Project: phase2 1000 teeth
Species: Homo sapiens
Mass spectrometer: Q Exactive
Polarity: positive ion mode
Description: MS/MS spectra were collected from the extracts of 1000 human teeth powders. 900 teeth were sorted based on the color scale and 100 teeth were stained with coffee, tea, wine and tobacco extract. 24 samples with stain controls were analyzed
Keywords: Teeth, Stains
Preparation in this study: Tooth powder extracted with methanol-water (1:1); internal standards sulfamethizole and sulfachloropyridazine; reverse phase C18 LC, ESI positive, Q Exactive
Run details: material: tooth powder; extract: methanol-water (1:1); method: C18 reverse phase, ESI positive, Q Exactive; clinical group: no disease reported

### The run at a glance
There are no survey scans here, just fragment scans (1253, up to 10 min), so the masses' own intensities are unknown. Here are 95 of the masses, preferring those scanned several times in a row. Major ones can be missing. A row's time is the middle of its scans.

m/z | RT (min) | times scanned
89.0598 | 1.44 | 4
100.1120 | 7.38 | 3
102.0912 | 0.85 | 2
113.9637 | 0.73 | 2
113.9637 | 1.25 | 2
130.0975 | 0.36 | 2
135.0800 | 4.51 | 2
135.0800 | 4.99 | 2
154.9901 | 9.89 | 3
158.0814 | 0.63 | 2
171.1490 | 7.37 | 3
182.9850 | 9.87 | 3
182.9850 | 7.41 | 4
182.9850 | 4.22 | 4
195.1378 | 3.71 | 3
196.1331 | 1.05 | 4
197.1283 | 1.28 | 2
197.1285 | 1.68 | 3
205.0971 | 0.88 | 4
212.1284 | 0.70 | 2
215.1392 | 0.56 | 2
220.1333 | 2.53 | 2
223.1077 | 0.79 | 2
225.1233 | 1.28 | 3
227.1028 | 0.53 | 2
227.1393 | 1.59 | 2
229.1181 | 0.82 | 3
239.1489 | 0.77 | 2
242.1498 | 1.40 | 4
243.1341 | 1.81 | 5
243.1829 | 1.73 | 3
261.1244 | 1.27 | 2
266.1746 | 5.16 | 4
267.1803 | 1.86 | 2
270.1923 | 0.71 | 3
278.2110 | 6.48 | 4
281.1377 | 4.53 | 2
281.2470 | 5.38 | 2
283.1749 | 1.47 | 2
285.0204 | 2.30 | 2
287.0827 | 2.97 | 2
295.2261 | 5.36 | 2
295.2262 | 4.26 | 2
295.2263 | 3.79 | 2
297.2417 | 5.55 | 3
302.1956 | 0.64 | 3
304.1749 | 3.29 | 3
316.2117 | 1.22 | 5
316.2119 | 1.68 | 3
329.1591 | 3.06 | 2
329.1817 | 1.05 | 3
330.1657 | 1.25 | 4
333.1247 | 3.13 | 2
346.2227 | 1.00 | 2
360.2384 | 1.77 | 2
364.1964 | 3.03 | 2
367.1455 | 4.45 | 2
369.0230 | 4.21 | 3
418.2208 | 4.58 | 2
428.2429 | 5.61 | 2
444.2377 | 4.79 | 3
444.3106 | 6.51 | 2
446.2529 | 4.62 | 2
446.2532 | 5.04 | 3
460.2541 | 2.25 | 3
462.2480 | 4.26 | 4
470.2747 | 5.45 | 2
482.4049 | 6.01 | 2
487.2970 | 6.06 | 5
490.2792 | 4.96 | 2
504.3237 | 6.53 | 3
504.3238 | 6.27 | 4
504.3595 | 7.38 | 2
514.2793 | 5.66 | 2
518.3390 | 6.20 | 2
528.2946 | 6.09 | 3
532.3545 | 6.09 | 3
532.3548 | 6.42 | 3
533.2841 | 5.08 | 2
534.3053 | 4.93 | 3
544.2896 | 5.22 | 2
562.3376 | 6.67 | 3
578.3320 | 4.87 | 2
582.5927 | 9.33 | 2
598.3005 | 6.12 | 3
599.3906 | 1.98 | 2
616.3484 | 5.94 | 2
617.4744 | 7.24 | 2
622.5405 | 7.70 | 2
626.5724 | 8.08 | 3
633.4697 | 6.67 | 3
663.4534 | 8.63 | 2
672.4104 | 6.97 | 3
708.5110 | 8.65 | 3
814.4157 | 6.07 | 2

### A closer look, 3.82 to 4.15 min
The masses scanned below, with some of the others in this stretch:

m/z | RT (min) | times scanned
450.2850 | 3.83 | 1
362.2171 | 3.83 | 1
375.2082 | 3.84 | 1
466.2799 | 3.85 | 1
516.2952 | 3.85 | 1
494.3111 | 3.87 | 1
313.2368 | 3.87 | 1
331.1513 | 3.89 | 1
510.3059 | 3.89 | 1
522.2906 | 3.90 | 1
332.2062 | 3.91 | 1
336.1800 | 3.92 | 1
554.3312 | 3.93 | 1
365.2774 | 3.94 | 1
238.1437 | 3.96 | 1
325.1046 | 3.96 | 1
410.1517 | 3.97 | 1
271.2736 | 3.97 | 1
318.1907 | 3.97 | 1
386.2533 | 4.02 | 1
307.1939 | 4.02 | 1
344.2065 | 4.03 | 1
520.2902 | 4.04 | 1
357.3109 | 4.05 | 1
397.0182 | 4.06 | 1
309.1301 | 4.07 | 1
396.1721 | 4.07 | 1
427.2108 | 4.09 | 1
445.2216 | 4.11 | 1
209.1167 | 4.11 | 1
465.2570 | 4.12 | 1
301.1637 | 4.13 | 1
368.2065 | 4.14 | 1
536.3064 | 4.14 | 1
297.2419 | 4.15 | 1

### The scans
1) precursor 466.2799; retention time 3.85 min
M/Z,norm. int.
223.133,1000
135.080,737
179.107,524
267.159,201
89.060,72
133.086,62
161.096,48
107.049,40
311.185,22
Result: Ion C25H40NO7+, likely [M+NH4]+ of C25H36O7; structure open. Class: Benzene and substituted derivatives.
Possible structures for C25H36O7 [M+NH4]+ (probability):
- CC(C)(c1ccc(OCCOCCO)cc1)c1ccc(OCCOCCOCCO)cc1 (in silico) 21%
- other 79%
Assigned peaks:
- 267.159 C15H23O4+
- 223.133 C13H19O3+
- 179.107 C11H15O2+
- 161.096 C11H13O+
- 135.080 C9H11O+
- 107.049 C7H7O+

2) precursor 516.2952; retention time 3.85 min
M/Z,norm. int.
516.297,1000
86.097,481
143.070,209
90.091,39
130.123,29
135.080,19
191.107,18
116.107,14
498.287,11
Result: Formula only (level 4): C29H41NO7, [M+H]+.
Assigned peaks:
- 516.297 C29H42NO7+ (precursor)
- 143.070 C7H11O3+
- 130.123 C7H16NO+
- 90.091 C4H12NO+
- 86.097 C5H12N+

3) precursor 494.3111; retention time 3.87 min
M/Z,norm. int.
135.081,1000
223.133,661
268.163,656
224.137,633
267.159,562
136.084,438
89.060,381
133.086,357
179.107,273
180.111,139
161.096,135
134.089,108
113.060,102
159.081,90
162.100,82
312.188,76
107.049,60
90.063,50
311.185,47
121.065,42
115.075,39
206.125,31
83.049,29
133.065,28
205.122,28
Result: Ion C27H44NO7+, likely [M+NH4]+ of C27H40O7; structure open.
Assigned peaks:
- 311.185 C17H27O5+
- 267.159 C15H23O4+
- 223.133 C13H19O3+
- 179.107 C11H15O2+
- 161.096 C11H13O+
- 159.081 C11H11O+
- 135.081 C9H11O+
- 121.065 C8H9O+
- 113.060 C6H9O2+
- 107.049 C7H7O+

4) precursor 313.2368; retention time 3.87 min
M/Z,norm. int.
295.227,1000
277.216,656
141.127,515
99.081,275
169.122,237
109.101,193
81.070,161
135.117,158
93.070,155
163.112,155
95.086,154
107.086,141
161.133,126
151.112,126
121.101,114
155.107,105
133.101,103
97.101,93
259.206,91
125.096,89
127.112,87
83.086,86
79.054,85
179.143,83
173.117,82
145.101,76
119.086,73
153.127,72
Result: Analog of FA 18:2;O; mass difference +15.9949, +O. So [M+H]+ of C18H32O4. Reads as an extra oxygen (hydroxylated or oxidized form). The link is tentative.
Assigned peaks:
- 295.227 C18H31O3+
- 277.216 C18H29O2+
- 259.206 C18H27O+
- 179.143 C12H19O+
- 169.122 C10H17O2+
- 163.112 C11H15O+
- 161.133 C12H17+
- 155.107 C9H15O2+
- 153.127 C10H17O+
- 151.112 C10H15O+
- 145.101 C11H13+
- 135.117 C10H15+
- 133.101 C10H13+
- 127.112 C8H15O+
- 125.096 C8H13O+
- 121.101 C9H13+
- 119.086 C9H11+
- 109.101 C8H13+
- 107.086 C8H11+
- 99.081 C6H11O+
- 97.101 C7H13+
- 95.086 C7H11+
- 93.070 C7H9+
- 83.086 C6H11+
- 81.070 C6H9+
- 79.054 C6H7+

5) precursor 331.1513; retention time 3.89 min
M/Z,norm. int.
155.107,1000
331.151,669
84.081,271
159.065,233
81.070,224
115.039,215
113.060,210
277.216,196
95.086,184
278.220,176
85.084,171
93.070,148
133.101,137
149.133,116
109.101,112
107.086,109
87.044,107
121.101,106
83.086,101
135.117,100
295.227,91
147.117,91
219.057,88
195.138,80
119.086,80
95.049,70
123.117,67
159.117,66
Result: Small ions: 159.117 C12H15+, 159.065 C7H11O4+, 155.107 C9H15O2+, 149.133 C11H17+, 147.117 C11H15+, 135.117 C10H15+, 133.101 C10H13+, 123.117 C9H15+, 121.101 C9H13+, 119.086 C9H11+, 115.039 C5H7O3+, 113.060 C6H9O2+, 109.101 C8H13+, 107.086 C8H11+, 95.086 C7H11+, 95.049 C6H7O+, 93.070 C7H9+, 87.044 C4H7O2+, 84.081 C5H10N+, 83.086 C6H11+, 81.070 C6H9+. Often a marker: 84.081 (lysine or pipecolate immonium); isomers are possible.

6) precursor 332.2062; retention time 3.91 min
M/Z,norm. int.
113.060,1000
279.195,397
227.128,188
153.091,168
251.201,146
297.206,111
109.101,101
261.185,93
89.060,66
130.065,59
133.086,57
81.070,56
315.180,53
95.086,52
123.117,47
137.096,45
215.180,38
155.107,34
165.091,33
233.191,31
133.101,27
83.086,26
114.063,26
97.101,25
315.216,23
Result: Ion formula probably C16H30NO6+. A better scan would help confirm this.
Assigned peaks:
- 315.180 C16H27O6+
- 227.128 C12H19O4+
- 153.091 C9H13O2+
- 137.096 C9H13O+
- 133.086 C6H13O3+
- 130.065 C9H8N+
- 123.117 C9H15+
- 113.060 C6H9O2+
- 109.101 C8H13+
- 95.086 C7H11+
- 89.060 C4H9O2+
- 81.070 C6H9+

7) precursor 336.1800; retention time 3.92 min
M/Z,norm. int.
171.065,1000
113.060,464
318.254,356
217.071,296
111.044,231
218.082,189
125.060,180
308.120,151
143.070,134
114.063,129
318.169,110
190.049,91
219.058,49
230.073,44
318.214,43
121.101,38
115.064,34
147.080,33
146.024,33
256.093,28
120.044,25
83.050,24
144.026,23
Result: Ion formula probably C18H26NO5+.
Assigned peaks:
- 318.169 C18H24NO4+
- 190.049 C10H8NO3+
- 171.065 C8H11O4+
- 143.070 C7H11O3+
- 125.060 C7H9O2+
- 113.060 C6H9O2+
- 111.044 C6H7O2+

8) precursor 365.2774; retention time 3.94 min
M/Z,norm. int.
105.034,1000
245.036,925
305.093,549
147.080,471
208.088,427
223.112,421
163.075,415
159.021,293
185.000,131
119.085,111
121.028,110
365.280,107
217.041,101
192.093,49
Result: Ion formula probably C19H38N2NaO3+. A better scan would help confirm this.

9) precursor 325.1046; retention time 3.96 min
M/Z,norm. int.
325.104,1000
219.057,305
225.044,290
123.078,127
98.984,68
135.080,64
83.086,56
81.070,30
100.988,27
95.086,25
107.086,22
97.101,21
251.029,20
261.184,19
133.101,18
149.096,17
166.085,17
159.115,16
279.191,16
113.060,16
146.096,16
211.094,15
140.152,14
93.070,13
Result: Ion formula probably C17H18NaO5+. A better scan would help confirm this.

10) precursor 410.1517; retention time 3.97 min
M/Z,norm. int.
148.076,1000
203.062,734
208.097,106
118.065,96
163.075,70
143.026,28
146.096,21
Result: Formula candidates: C23H25NO4P+ 0.64; C24H25ClNO3+ 0.23. The first would be C23H24NO4P as [M+H]+. If C23H25NO4P+: assigned ions: 148.076 C9H10NO+, 118.065 C8H8N+.

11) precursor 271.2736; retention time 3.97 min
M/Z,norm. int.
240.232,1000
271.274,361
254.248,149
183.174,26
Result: Tentatively N-[3-(methylamino)propyl]dodecanamide, CCCCCCCCCCCC(=O)NCCCNC or a related isomer (C16H34N2O, [M+H]+).
Assigned peaks:
- 271.274 C16H35N2O+ (precursor)
- 254.248 C16H32NO+
- 240.232 C15H30NO+

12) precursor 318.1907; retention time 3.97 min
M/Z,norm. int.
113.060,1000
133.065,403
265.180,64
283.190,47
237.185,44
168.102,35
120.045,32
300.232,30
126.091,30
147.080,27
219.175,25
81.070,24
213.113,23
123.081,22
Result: Ion formula probably C15H28NO6+. A better scan would help confirm this.
Assigned peaks:
- 133.065 C9H9O+
- 113.060 C6H9O2+

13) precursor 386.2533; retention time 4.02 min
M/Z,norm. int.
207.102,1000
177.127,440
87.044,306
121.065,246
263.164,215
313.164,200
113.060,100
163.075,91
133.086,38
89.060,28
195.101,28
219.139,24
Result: [M+NH4]+ of C20H32O6, probably Cc1cc(CCC(=O)OCCOCCOCCO)cc(C(C)(C)C)c1O. Class: Benzene and substituted derivatives.
Possible structures for C20H32O6 [M+NH4]+ (probability):
- Cc1cc(CCC(=O)OCCOCCOCCO)cc(C(C)(C)C)c1O 80%
- other 20%
Assigned peaks:
- 313.164 C16H25O6+ from *c1cc(CCC(=O)OCCOCCOCCO)cc(C)c1O
- 207.102 C12H15O3+
- 177.127 C12H17O+ from *Cc1cc(C)c(O)c(C(C)(C)C)c1
- 163.075 C10H11O2+
- 121.065 C8H9O+
- 113.060 C6H9O2+
- 87.044 C4H7O2+

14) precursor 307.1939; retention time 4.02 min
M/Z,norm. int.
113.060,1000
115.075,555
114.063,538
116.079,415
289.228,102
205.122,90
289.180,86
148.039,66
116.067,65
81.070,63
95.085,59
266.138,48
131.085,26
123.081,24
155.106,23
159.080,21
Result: Small ions: 115.075 C6H11O2+, 95.085 C7H11+, 81.070 C6H9+.

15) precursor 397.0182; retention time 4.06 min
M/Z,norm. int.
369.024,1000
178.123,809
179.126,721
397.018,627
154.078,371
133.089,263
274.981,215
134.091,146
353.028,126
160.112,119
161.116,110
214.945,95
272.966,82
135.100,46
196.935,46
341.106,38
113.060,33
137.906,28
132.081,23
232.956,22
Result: Mass differences fit CO to 369.024, CO2 to 353.028. Small ions: 160.112 C11H14N+.

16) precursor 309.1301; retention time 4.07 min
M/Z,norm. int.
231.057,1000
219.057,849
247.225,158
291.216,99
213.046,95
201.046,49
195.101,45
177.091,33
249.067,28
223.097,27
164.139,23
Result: Ion formula probably C14H22NaO6+. Another ion of the same compound would help confirm this.

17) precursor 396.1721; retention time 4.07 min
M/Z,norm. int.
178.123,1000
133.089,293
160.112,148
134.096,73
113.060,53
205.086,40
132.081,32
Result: Small ions: 160.112 C11H14N+, 134.096 C9H12N+, 113.060 C6H9O2+. Formula candidates: C24H27ClNO2+ 0.46; C23H27NO3P+ 0.25.

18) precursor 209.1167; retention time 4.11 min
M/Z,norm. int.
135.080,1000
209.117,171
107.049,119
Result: The ion is C12H17O3+.
Assigned peaks:
- 209.117 C12H17O3+ (precursor)
- 135.080 C9H11O+
- 107.049 C7H7O+

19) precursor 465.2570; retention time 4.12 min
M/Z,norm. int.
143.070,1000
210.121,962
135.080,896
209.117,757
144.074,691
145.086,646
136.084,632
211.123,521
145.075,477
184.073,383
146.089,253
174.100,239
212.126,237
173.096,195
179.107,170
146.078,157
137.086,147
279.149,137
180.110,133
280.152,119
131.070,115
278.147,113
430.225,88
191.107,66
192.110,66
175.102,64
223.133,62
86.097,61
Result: Small ions: 145.086 C7H13O3+, 143.070 C7H11O3+, 135.080 C9H11O+, 131.070 C6H11O3+, 86.097 C5H12N+.

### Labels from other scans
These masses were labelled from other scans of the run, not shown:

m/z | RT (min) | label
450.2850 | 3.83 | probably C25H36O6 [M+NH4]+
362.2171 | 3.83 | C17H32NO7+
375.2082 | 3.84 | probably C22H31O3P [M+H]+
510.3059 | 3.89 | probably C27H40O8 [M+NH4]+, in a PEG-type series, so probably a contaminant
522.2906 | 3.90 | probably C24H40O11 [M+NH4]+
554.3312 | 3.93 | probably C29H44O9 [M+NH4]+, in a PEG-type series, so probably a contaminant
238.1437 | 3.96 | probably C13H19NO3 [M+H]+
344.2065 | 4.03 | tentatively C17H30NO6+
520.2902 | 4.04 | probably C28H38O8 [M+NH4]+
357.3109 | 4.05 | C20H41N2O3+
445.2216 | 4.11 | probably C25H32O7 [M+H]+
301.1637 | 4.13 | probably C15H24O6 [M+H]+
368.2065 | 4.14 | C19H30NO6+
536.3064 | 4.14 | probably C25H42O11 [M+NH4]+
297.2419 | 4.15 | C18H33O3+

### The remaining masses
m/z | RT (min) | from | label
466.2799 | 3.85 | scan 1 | probably C25H36O7 [M+NH4]+, in a PEG-type series, so probably a contaminant
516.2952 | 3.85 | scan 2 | probably C29H41NO7 [M+H]+
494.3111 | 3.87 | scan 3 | probably C27H40O7 [M+NH4]+
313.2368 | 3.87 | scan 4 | probably C18H32O4 [M+H]+
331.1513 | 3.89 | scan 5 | not assigned
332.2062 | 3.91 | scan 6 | tentatively C16H30NO6+
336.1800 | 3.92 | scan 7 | tentatively C18H26NO5+
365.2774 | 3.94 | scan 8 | tentatively C19H38N2NaO3+
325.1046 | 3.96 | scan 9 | tentatively C17H18NaO5+
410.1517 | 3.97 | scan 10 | not assigned
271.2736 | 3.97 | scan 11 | tentatively N-[3-(methylamino)propyl]dodecanamide or an isomer, C16H34N2O [M+H]+, usually a lab contaminant
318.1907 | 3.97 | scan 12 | tentatively C15H28NO6+
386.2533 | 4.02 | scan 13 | likely Cc1cc(CCC(=O)OCCOCCOCCO)cc(C(C)(C)C)c1O, C20H32O6 [M+NH4]+, usually a lab contaminant
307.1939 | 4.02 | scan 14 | not assigned
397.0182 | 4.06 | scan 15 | not assigned
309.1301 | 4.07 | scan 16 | tentatively C14H22NaO6+
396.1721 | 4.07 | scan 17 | not assigned
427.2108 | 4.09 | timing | probably [M+H-H2O]+ of the molecule that gives 445.2216 (C25H32O7)
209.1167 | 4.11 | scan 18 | C12H17O3+
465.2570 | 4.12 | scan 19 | not assigned

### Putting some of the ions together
- At 4.11 min, 2 masses probably come from one molecule, C25H32O7: 445.2216 [M+H]+ and 427.2108 [M+H-H2O]+.